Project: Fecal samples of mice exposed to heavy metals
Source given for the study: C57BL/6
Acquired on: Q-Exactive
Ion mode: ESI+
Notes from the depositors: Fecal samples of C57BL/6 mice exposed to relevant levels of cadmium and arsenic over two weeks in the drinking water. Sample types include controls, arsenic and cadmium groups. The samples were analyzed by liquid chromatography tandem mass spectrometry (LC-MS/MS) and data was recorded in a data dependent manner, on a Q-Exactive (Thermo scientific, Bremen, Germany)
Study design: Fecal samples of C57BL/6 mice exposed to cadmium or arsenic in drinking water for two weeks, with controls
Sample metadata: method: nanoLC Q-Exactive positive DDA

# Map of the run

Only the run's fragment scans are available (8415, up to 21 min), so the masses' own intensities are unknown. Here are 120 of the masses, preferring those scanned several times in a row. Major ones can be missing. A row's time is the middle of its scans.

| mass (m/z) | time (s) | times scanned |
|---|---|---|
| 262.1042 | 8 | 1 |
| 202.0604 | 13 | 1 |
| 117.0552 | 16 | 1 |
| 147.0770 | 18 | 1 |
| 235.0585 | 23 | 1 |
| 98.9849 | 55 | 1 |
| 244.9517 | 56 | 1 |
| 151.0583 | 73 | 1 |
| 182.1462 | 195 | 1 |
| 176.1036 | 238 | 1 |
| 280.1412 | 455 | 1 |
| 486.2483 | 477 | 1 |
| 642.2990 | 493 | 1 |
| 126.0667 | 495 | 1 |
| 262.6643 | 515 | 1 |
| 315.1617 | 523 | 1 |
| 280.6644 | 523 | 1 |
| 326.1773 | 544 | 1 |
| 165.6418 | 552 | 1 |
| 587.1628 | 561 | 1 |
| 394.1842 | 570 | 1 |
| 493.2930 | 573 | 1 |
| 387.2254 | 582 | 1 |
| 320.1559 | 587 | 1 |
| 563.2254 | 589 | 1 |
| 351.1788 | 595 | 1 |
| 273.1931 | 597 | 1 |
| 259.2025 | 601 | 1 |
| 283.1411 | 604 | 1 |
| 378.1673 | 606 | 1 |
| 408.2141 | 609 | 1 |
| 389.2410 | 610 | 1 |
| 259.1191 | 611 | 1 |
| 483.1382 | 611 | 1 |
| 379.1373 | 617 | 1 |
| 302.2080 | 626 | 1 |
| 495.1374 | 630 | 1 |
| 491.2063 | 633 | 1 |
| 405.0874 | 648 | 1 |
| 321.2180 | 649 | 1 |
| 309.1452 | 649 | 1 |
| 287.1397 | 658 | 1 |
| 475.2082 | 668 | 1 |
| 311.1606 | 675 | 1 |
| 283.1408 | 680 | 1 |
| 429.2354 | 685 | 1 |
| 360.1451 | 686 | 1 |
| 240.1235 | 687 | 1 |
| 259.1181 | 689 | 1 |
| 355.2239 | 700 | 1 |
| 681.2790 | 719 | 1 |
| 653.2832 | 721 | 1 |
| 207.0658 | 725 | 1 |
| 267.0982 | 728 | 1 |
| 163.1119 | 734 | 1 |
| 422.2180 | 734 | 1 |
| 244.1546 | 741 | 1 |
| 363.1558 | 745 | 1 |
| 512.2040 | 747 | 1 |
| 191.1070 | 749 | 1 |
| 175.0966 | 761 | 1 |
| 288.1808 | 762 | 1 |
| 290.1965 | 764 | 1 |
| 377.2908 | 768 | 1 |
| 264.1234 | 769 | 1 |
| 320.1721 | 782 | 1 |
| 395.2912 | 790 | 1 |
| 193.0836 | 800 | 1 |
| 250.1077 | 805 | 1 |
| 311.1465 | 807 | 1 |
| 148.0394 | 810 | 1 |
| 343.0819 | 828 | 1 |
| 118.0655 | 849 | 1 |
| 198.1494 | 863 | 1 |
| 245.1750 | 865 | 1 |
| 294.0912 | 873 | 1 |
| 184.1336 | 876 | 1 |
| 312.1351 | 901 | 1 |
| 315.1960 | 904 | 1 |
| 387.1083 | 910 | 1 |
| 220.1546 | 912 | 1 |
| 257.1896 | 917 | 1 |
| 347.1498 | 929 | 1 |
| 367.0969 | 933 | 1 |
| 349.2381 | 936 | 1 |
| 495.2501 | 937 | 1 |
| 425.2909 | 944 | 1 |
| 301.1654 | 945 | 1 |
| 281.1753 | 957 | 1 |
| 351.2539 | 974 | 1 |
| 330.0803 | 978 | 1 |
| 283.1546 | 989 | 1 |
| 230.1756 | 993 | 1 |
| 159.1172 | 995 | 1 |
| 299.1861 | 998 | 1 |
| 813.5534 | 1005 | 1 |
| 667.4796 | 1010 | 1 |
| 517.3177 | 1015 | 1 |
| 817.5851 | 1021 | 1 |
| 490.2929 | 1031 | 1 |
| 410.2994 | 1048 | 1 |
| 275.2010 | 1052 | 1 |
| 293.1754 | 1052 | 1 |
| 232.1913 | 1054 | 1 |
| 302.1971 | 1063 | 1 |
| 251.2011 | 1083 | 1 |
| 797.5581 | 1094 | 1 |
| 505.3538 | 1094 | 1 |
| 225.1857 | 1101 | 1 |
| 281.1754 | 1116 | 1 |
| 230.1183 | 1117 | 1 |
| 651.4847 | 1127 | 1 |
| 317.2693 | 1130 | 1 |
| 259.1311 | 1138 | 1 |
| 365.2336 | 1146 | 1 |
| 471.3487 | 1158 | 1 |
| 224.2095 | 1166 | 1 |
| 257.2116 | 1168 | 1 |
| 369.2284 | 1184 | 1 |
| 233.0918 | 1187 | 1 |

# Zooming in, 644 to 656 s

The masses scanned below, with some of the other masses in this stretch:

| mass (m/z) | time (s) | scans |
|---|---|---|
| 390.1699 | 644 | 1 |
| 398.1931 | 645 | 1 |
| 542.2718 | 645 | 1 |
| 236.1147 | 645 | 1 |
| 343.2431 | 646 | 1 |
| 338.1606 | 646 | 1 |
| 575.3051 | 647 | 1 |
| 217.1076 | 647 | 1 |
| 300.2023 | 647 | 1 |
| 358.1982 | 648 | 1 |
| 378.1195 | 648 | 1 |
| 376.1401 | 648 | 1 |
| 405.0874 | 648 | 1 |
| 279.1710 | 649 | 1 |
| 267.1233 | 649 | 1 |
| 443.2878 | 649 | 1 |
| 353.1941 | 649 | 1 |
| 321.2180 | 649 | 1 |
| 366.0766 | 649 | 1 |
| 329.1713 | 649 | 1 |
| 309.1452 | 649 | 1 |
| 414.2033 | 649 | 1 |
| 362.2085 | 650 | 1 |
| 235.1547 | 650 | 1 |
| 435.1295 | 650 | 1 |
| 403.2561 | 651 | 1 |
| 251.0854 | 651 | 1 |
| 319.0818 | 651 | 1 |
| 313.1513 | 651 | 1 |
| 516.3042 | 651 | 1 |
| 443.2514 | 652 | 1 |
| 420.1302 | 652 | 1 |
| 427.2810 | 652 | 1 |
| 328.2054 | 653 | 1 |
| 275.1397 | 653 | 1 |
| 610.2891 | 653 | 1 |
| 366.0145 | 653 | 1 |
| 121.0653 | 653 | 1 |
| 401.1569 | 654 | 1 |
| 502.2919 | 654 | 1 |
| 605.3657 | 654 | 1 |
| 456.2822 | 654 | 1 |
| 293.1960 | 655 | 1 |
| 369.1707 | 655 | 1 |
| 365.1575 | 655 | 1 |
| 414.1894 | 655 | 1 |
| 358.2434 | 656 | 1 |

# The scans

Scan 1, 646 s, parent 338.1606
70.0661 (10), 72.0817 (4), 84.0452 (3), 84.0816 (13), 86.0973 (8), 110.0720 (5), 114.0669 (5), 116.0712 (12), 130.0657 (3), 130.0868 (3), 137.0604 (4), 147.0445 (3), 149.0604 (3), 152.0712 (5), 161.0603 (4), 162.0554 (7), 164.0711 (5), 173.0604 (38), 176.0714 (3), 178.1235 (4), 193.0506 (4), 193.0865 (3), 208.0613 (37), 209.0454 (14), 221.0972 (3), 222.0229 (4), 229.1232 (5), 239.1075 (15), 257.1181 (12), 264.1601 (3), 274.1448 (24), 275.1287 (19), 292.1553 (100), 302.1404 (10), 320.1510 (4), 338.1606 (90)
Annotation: Ion C17H24NO6+, likely [M+H]+ of C17H23NO6; structure open.
Fragment ions:
- 70.0661 = C4H8N+
- 72.0817 = C4H10N+
- 84.0816 = C5H10N+
- 86.0973 = C5H12N+
- 116.0712 = C5H10NO2+
- 152.0712 = C8H10NO2+
- 162.0554 = C9H8NO2+
- 164.0711 = C9H10NO2+
- 173.0604 = C11H9O2+
- 208.0613 = C10H10NO4+
- 209.0454 = C10H9O5+
- 229.1232 = C15H17O2+
- 239.1075 = C16H15O2+
- 257.1181 = C16H17O3+
- 274.1448 = C16H20NO3+ (CH2O2 + H2O lost)
- 275.1287 = C16H19O4+ (CH5NO2 lost)
- 292.1553 = C16H22NO4+ (CH2O2 lost)
- 302.1404 = C17H20NO4+ (2 H2O lost)
- 320.1510 = C17H22NO5+ (H2O lost)
- 338.1606 = C17H24NO6+ precursor

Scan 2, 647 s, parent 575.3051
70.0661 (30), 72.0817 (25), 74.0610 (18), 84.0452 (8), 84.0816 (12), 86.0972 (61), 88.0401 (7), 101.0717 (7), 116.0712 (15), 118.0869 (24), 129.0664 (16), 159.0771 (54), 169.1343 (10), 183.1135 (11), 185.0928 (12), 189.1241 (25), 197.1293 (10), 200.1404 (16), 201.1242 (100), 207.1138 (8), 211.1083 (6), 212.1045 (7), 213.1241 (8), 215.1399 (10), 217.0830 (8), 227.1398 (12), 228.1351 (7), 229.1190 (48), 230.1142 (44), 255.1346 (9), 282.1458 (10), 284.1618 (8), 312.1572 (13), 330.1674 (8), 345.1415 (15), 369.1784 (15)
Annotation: Ion C24H43N6O10+, likely [M+H]+ of C24H42N6O10; structure open.
Fragment ions:
- 70.0661 = C4H8N+
- 72.0817 = C4H10N+
- 74.0610 = C3H8NO+
- 84.0452 = C4H6NO+
- 84.0816 = C5H10N+
- 86.0972 = C5H12N+
- 88.0401 = C3H6NO2+
- 101.0717 = C4H9N2O+
- 116.0712 = C5H10NO2+
- 118.0869 = C5H12NO2+
- 129.0664 = C5H9N2O2+
- 159.0771 = C6H11N2O3+
- 169.1343 = C9H17N2O+
- 183.1135 = C9H15N2O2+
- 185.0928 = C8H13N2O3+
- 189.1241 = C8H17N2O3+
- 197.1293 = C10H17N2O2+
- 200.1404 = C9H18N3O2+
- 201.1242 = C9H17N2O3+
- 207.1138 = C11H15N2O2+
- 211.1083 = C10H15N2O3+
- 212.1045 = C9H14N3O3+
- 213.1241 = C10H17N2O3+
- 215.1399 = C10H19N2O3+
- 217.0830 = C8H13N2O5+
- 227.1398 = C11H19N2O3+
- 228.1351 = C10H18N3O3+
- 229.1190 = C10H17N2O4+
- 230.1142 = C9H16N3O4+
- 255.1346 = C12H19N2O4+
- 282.1458 = C13H20N3O4+
- 284.1618 = C13H22N3O4+
- 312.1572 = C14H22N3O5+
- 330.1674 = C14H24N3O6+
- 345.1415 = C13H21N4O7+

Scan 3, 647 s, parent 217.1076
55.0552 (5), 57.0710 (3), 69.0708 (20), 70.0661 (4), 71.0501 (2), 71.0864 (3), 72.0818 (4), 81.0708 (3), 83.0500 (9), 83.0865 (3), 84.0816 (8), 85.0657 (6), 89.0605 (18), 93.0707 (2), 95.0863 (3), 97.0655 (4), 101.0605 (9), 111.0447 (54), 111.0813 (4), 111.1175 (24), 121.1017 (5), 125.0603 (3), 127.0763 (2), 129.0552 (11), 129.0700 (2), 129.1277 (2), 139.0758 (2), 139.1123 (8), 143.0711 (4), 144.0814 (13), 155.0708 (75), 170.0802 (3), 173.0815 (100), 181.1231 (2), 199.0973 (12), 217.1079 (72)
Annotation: Tentative composition C10H17O5+.
Fragment ions:
- 55.0552 = C4H7+
- 69.0708 = C5H9+
- 83.0500 = C5H7O+
- 85.0657 = C5H9O+
- 89.0605 = C4H9O2+
- 101.0605 = C5H9O2+
- 111.0447 = C6H7O2+
- 111.1175 = C8H15+
- 121.1017 = C9H13+ (CH4O5 lost)
- 129.0552 = C6H9O3+ (C4H8O2 lost)
- 139.1123 = C9H15O+ (CH2O4 lost)
- 155.0708 = C8H11O3+ (C2H6O2 lost)
- 173.0815 = C8H13O4+ (C2H4O lost)
- 199.0973 = C10H15O4+ (H2O lost)
- 217.1079 = C10H17O5+ precursor

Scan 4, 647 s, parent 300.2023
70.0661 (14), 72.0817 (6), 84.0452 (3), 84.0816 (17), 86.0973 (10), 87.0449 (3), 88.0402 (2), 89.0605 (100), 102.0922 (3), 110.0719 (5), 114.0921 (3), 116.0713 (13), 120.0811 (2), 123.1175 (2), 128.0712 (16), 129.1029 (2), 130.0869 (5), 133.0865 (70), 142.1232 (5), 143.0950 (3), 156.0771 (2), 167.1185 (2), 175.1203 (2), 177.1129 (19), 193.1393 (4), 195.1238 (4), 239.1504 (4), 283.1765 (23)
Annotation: Hexaethylene glycol, OCCOCCOCCOCCOCCOCCO; C12H26O7, [M+NH4]+. No standard was run. Class: Organooxygen compounds.
Candidates for C12H26O7 [M+NH4]+, with the chance of each:
- Hexaethylene glycol, OCCOCCOCCOCCOCCOCCO 94%
- none of these 6%
Fragment ions:
- 89.0605 = C4H9O2+ from *CCOCCO
- 133.0865 = C6H13O3+ from *CCOCCOCCO
- 239.1504 = C10H23O6+ from *OCCOCCOCCOCCOCCO
- 283.1765 = C12H27O7+ (NH3 lost)

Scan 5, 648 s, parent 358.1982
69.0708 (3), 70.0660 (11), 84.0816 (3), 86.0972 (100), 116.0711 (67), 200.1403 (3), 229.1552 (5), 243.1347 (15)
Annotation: Ion C16H28N3O6+, likely [M+H]+ of C16H27N3O6; structure open. Class: Carboxylic acids and derivatives.
Candidates for C16H27N3O6 [M+H]+, with the chance of each:
- CCC(C)C(NC(=O)C(CO)NC(C)=O)C(=O)N1CCCC1C(=O)O (in silico) 12%
- none of these 88%
Fragment ions:
- 70.0660 = C4H8N+
- 86.0972 = C5H12N+
- 116.0711 = C5H10NO2+
- 229.1552 = C11H21N2O3+
- 243.1347 = C11H19N2O4+

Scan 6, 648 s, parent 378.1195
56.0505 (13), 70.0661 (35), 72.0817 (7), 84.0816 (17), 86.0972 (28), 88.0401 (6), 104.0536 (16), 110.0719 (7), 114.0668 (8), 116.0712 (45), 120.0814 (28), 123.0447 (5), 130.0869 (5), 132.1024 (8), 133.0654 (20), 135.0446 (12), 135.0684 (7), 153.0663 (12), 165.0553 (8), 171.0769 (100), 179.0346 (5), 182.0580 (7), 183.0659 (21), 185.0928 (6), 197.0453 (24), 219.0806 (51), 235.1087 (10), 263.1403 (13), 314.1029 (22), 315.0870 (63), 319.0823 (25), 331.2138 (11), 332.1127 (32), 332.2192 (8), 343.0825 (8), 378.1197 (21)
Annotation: Fragments with one fitting formula: 171.0769 C7H11N2O3+, 132.1024 C6H14NO2+, 130.0869 C6H12NO2+, 123.0447 C7H7O2+, 120.0814 C8H10N+, 116.0712 C5H10NO2+, 114.0668 C4H8N3O+, 110.0719 C5H8N3+, 88.0401 C3H6NO2+, 86.0972 C5H12N+, 84.0816 C5H10N+, 72.0817 C4H10N+, 70.0661 C4H8N+. Commonly read as 120.0814 (phenylalanine immonium), 86.0972 (leucine or isoleucine immonium), 84.0816 (lysine or pipecolate immonium), though other structures fit. No formula scored well. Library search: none.

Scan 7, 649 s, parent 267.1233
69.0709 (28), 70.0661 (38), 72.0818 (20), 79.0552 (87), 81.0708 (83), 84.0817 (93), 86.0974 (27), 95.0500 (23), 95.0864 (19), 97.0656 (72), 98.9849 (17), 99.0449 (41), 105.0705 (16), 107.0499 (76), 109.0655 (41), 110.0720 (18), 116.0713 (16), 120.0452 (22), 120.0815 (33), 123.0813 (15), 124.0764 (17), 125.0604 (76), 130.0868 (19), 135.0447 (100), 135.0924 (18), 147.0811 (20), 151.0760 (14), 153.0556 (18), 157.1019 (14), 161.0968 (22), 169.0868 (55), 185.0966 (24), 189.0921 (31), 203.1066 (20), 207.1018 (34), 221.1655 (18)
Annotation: Neutral losses: C2H4O2 to 207.1018, CH2O2 + H2O to 203.1066, C6H10O5 to 105.0705. Fragments with one fitting formula: 157.1019 C12H13+, 153.0556 C8H9O3+, 135.0924 C8H11N2+, 130.0868 C6H12NO2+, 125.0604 C7H9O2+, 124.0764 C7H10NO+, 123.0813 C8H11O+, 120.0815 C8H10N+, 116.0713 C5H10NO2+, 110.0720 C5H8N3+, 109.0655 C7H9O+, 107.0499 C7H7O+, 105.0705 C8H9+, 99.0449 C5H7O2+, 97.0656 C6H9O+, 95.0864 C7H11+, 95.0500 C6H7O+, 86.0974 C5H12N+, 84.0817 C5H10N+, 81.0708 C6H9+, 79.0552 C6H7+, 72.0818 C4H10N+, 70.0661 C4H8N+, 69.0709 C5H9+. Commonly read as 120.0815 (phenylalanine immonium), 110.0720 (histidine immonium), 86.0974 (leucine or isoleucine immonium), though other structures fit. No formula scored well. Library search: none.

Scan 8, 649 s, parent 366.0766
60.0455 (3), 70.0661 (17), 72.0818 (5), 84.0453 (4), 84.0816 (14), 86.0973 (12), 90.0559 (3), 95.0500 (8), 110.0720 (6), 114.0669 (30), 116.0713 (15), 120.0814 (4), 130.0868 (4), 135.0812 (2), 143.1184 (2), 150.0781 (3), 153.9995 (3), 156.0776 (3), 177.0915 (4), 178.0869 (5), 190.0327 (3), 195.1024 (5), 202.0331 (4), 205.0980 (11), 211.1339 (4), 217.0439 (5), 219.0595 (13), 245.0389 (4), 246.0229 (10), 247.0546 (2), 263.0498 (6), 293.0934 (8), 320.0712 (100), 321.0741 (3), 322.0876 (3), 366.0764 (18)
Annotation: C15H16N3O6S+ fits the precursor's mass; [M+H]+ of C15H15N3O6S. Structure not assigned.
Fragment ions:
- 70.0661 = C4H8N+
- 72.0818 = C4H10N+
- 84.0816 = C5H10N+
- 95.0500 = C6H7O+
- 110.0720 = C5H8N3+
- 114.0669 = C4H8N3O+
- 116.0713 = C5H10NO2+
- 120.0814 = C8H10N+
- 178.0869 = C10H12NO2+
- 205.0980 = C11H13N2O2+
- 217.0439 = C11H9N2OS+
- 219.0595 = C11H11N2OS+
- 246.0229 = C12H8NO3S+
- 263.0498 = C12H11N2O3S+
- 320.0712 = C14H14N3O4S+ (CH2O2 lost)
- 366.0764 = C15H16N3O6S+ precursor

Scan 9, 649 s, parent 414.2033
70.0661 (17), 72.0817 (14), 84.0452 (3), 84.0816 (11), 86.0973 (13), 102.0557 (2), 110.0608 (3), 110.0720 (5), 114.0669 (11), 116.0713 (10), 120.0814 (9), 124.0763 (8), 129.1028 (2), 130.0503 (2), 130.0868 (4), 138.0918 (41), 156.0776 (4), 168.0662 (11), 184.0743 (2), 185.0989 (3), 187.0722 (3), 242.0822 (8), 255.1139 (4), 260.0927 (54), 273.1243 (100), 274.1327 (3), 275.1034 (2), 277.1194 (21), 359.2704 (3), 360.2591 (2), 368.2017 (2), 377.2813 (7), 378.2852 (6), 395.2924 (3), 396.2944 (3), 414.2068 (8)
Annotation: Ion C22H28N3O5+, likely [M+H]+ of C22H27N3O5; structure open. This scan alone may not settle the call.
Candidates for C22H27N3O5 [M+H]+, with the chance of each:
- Phe-Thr-Phe, CC(O)C(NC(=O)C(N)Cc1ccccc1)C(=O)NC(Cc1ccccc1)C(=O)O 9%
- Thr-Phe-Phe, CC(O)C(N)C(=O)NC(Cc1ccccc1)C(=O)NC(Cc1ccccc1)C(=O)O 3%
- none of these 88%
Fragment ions:
- 70.0661 = C4H8N+
- 72.0817 = C4H10N+
- 84.0816 = C5H10N+
- 86.0973 = C5H12N+
- 110.0720 = C5H8N3+
- 114.0669 = C4H8N3O+
- 116.0713 = C5H10NO2+
- 120.0814 = C8H10N+
- 124.0763 = C7H10NO+
- 138.0918 = C8H12NO+
- 156.0776 = C6H10N3O2+
- 168.0662 = C8H10NO3+
- 242.0822 = C14H12NO3+
- 260.0927 = C14H14NO4+
- 273.1243 = C15H17N2O3+
- 277.1194 = C14H17N2O4+
- 414.2068 = C22H28N3O5+ precursor

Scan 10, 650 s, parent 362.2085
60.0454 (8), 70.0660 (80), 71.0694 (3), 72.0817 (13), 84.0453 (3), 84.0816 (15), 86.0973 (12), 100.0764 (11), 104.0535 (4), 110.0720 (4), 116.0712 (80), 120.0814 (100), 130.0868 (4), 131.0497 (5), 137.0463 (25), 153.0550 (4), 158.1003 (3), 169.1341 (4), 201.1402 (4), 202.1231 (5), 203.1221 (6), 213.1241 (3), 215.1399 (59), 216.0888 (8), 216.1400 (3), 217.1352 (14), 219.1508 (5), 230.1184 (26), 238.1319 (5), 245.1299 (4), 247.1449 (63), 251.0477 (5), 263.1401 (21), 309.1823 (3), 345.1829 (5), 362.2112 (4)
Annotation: Ion C19H28N3O4+, likely [M+H]+ of C19H27N3O4; structure open. Class: Carboxylic acids and derivatives.
Candidates for C19H27N3O4 [M+H]+, with the chance of each:
- NCCCCC(=O)NC(Cc1ccccc1)C(=O)N1CCCC1C(=O)O (in silico) 17%
- Val-Phe-Pro, CC(C)C(N)C(=O)NC(Cc1ccccc1)C(=O)N1CCCC1C(=O)O 4%
- none of these 79%
Fragment ions:
- 60.0454 = C2H6NO+
- 70.0660 = C4H8N+
- 72.0817 = C4H10N+
- 84.0816 = C5H10N+
- 86.0973 = C5H12N+
- 100.0764 = C5H10NO+
- 116.0712 = C5H10NO2+
- 120.0814 = C8H10N+
- 131.0497 = C9H7O+
- 169.1341 = C9H17N2O+
- 201.1402 = C13H17N2+
- 202.1231 = C13H16NO+
- 215.1399 = C10H19N2O3+
- 217.1352 = C13H17N2O+
- 219.1508 = C13H19N2O+
- 230.1184 = C14H16NO2+
- 247.1449 = C14H19N2O2+
- 263.1401 = C14H19N2O3+ (C5H9NO lost)
- 345.1829 = C19H25N2O4+ (NH3 lost)
- 362.2112 = C19H28N3O4+ precursor

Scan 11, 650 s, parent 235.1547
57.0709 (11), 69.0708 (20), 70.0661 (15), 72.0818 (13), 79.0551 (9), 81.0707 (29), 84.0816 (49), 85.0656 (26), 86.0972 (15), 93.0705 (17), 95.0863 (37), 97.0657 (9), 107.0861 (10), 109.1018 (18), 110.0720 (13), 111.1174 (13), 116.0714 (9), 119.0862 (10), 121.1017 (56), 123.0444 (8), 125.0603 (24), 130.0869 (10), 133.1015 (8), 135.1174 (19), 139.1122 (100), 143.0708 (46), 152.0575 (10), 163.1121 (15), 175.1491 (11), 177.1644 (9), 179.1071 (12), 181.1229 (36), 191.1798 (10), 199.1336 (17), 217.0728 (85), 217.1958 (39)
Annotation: Neutral losses: 2 H2O to 199.1336, 3 H2O to 181.1229. Fragments with one fitting formula: 111.1174 C8H15+, 110.0720 C5H8N3+, 86.0972 C5H12N+, 85.0656 C5H9O+, 84.0816 C5H10N+, 72.0818 C4H10N+, 70.0661 C4H8N+, 69.0708 C5H9+. Commonly read as 86.0972 (leucine or isoleucine immonium), 84.0816 (lysine or pipecolate immonium), though other structures fit. No formula scored well. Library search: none.

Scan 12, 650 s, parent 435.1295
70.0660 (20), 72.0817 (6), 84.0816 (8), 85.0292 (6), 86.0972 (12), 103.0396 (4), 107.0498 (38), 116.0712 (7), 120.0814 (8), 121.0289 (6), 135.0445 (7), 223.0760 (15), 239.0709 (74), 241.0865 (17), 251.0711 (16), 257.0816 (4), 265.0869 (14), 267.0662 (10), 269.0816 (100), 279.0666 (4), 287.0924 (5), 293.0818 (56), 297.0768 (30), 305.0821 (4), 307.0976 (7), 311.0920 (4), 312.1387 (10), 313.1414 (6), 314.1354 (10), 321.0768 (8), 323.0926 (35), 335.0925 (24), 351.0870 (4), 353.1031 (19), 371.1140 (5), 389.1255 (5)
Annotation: Fragments with one fitting formula: 120.0814 C8H10N+, 116.0712 C5H10NO2+, 107.0498 C7H7O+, 86.0972 C5H12N+, 85.0292 C4H5O2+, 84.0816 C5H10N+, 72.0817 C4H10N+, 70.0660 C4H8N+. Commonly read as 70.0660 (proline immonium), though other structures fit. No formula scored well. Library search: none.

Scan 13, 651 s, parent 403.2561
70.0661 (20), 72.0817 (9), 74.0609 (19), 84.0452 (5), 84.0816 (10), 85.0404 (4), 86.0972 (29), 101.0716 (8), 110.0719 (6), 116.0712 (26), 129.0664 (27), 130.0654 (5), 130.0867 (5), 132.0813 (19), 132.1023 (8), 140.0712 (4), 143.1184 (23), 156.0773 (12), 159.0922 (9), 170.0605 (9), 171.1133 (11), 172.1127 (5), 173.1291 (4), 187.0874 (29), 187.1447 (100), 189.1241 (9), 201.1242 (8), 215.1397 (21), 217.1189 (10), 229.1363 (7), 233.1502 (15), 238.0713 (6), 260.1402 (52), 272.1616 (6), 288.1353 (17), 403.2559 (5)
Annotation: Fragments with one fitting formula: 159.0922 C10H11N2+, 156.0773 C6H10N3O2+, 143.1184 C7H15N2O+, 132.1023 C6H14NO2+, 132.0813 C9H10N+, 130.0654 C9H8N+, 129.0664 C5H9N2O2+, 116.0712 C5H10NO2+, 110.0719 C5H8N3+, 101.0716 C4H9N2O+, 86.0972 C5H12N+, 84.0816 C5H10N+, 74.0609 C3H8NO+, 72.0817 C4H10N+, 70.0661 C4H8N+. Commonly read as 86.0972 (leucine or isoleucine immonium), 70.0661 (proline immonium), though other structures fit. Tentative formulas, best first: C18H35N4O6+ 0.41. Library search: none.

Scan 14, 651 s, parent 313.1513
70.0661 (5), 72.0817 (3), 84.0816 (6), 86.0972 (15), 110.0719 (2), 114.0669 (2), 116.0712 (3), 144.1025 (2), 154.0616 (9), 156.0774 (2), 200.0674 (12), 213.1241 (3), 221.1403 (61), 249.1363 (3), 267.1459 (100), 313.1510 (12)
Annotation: Tentative composition C13H21N4O5+. Class: Carboxylic acids and derivatives. May be an in-source fragment.
Fragment ions:
- 70.0661 = C4H8N+
- 84.0816 = C5H10N+
- 86.0972 = C5H12N+
- 154.0616 = C6H8N3O2+
- 200.0674 = C7H10N3O4+
- 267.1459 = C12H19N4O3+ (CH2O2 lost)
- 313.1510 = C13H21N4O5+ precursor

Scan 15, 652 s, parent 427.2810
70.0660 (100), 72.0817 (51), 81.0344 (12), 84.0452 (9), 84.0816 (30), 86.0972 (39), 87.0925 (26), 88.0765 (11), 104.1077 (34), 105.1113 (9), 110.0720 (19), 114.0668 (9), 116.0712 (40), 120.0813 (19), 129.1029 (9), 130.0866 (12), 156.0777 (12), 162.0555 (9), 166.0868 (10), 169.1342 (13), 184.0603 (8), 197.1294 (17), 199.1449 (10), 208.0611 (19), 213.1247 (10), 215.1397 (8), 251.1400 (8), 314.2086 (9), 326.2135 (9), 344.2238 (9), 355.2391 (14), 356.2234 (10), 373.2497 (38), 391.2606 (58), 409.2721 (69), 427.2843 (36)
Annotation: Tentative composition C22H39N2O6+.
Fragment ions:
- 70.0660 = C4H8N+
- 72.0817 = C4H10N+
- 81.0344 = C5H5O+
- 84.0452 = C4H6NO+
- 84.0816 = C5H10N+
- 86.0972 = C5H12N+
- 87.0925 = C4H11N2+
- 88.0765 = C4H10NO+
- 104.1077 = C5H14NO+
- 116.0712 = C5H10NO2+
- 120.0813 = C8H10N+
- 129.1029 = C6H13N2O+
- 130.0866 = C6H12NO2+
- 162.0555 = C9H8NO2+
- 166.0868 = C9H12NO2+
- 169.1342 = C9H17N2O+
- 197.1294 = C10H17N2O2+
- 199.1449 = C10H19N2O2+
- 208.0611 = C10H10NO4+
- 213.1247 = C10H17N2O3+
- 215.1397 = C10H19N2O3+
- 251.1400 = C13H19N2O3+
- 326.2135 = C21H28NO2+
- 344.2238 = C21H30NO3+
- 355.2391 = C22H31N2O2+
- 356.2234 = C22H30NO3+
- 373.2497 = C22H33N2O3+ (3 H2O lost)
- 391.2606 = C22H35N2O4+ (2 H2O lost)
- 409.2721 = C22H37N2O5+ (H2O lost)
- 427.2843 = C22H39N2O6+ precursor

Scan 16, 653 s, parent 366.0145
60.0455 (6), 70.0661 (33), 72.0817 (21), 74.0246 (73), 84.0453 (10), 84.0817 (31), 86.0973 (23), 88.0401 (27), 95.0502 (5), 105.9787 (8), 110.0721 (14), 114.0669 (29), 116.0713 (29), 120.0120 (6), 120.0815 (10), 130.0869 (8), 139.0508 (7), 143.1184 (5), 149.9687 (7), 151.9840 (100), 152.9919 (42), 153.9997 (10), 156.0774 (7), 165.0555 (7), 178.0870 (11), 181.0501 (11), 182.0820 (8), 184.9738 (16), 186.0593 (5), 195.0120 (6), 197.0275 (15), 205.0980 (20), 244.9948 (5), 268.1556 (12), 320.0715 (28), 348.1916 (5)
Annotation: Tentative formulas, best first: C15H13ClN3O2S2+ 0.73. Assuming C15H13ClN3O2S2+: fragment formulas: 244.9948 C12H6ClN2S+, 184.9738 C7H5O2S2+, 153.9997 C3H8NO2S2+, 151.9840 C3H6NO2S2+, 149.9687 C3H4NO2S2+, 139.0508 C6H7N2O2+, 120.0815 C8H10N+, 120.0120 C3H6NO2S+, 114.0669 C4H8N3O+, 110.0721 C5H8N3+, 105.9787 C2H4NS2+, 95.0502 C6H7O+, 88.0401 C3H6NO2+, 84.0453 C4H6NO+, 74.0246 C2H4NO2+, 70.0661 C4H8N+, 60.0455 C2H6NO+. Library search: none.

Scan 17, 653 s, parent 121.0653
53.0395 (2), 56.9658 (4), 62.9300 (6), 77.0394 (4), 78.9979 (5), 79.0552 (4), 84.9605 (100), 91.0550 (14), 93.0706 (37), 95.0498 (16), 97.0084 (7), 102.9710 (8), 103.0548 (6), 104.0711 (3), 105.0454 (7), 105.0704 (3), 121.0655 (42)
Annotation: The ion is C8H9O+. This ion alone may not settle the call.

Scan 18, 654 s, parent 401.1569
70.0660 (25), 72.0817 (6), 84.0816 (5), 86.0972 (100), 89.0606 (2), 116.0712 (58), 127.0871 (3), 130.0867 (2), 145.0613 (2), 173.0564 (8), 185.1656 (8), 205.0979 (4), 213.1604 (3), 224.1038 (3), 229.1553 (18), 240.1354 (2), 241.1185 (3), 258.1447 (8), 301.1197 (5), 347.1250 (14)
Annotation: Neutral losses: 3 H2O to 347.1250. Fragments with one fitting formula: 173.0564 C6H9N2O4+, 116.0712 C5H10NO2+, 86.0972 C5H12N+, 84.0816 C5H10N+, 72.0817 C4H10N+, 70.0660 C4H8N+. Commonly read as 86.0972 (leucine or isoleucine immonium), 70.0660 (proline immonium), though other structures fit. No formula scored well. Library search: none.

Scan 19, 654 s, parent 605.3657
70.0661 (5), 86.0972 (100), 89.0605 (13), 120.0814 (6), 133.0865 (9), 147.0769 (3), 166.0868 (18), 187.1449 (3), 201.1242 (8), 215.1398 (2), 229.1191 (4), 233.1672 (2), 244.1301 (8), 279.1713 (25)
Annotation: Fragments with one fitting formula: 133.0865 C6H13O3+, 120.0814 C8H10N+, 89.0605 C4H9O2+, 86.0972 C5H12N+. Commonly read as 86.0972 (leucine or isoleucine immonium), though other structures fit. No formula scored well. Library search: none.

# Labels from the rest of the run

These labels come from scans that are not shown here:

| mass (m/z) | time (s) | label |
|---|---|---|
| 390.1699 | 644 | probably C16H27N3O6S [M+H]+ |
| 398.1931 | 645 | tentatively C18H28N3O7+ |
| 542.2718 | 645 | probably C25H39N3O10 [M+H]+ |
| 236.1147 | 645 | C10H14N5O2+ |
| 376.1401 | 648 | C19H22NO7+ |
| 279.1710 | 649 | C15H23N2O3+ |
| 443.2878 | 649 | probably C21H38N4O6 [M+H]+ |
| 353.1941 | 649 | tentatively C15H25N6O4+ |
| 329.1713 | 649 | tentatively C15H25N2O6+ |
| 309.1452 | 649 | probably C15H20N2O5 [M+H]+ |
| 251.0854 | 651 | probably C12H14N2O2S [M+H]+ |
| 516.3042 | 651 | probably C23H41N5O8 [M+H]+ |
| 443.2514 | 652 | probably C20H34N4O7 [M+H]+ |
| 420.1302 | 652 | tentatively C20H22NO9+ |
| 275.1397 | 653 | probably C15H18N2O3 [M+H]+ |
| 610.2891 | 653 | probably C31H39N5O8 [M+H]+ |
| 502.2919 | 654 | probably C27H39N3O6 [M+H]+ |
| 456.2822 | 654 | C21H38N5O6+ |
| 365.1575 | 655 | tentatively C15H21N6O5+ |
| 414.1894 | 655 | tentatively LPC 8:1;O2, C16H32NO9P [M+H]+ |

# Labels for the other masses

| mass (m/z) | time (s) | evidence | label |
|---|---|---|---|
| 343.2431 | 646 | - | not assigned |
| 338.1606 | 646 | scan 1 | probably C17H23NO6 [M+H]+ |
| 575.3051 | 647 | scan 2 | probably C24H42N6O10 [M+H]+ |
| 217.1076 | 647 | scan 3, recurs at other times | tentatively C10H17O5+ (perhaps background, or a peak's tail) |
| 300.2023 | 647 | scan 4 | Hexaethylene glycol, C12H26O7 [M+NH4]+, usually a lab contaminant |
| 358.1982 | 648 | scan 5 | probably C16H27N3O6 [M+H]+ |
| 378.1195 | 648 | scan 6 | not assigned |
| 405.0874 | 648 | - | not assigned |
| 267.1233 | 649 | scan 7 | not assigned |
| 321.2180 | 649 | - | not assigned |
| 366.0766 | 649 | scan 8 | probably C15H15N3O6S [M+H]+ |
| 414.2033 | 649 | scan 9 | probably C22H27N3O5 [M+H]+ |
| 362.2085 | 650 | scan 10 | probably C19H27N3O4 [M+H]+ |
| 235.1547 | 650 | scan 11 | not assigned |
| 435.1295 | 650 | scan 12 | not assigned |
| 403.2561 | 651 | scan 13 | not assigned |
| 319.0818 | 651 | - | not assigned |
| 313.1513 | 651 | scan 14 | tentatively C13H21N4O5+ |
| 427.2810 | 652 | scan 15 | tentatively C22H39N2O6+ |
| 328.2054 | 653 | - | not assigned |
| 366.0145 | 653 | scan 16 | not assigned |
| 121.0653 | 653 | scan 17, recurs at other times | probably C8H9O+ (perhaps background, or a peak's tail) |
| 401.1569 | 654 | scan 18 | not assigned |
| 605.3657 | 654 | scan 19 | not assigned |
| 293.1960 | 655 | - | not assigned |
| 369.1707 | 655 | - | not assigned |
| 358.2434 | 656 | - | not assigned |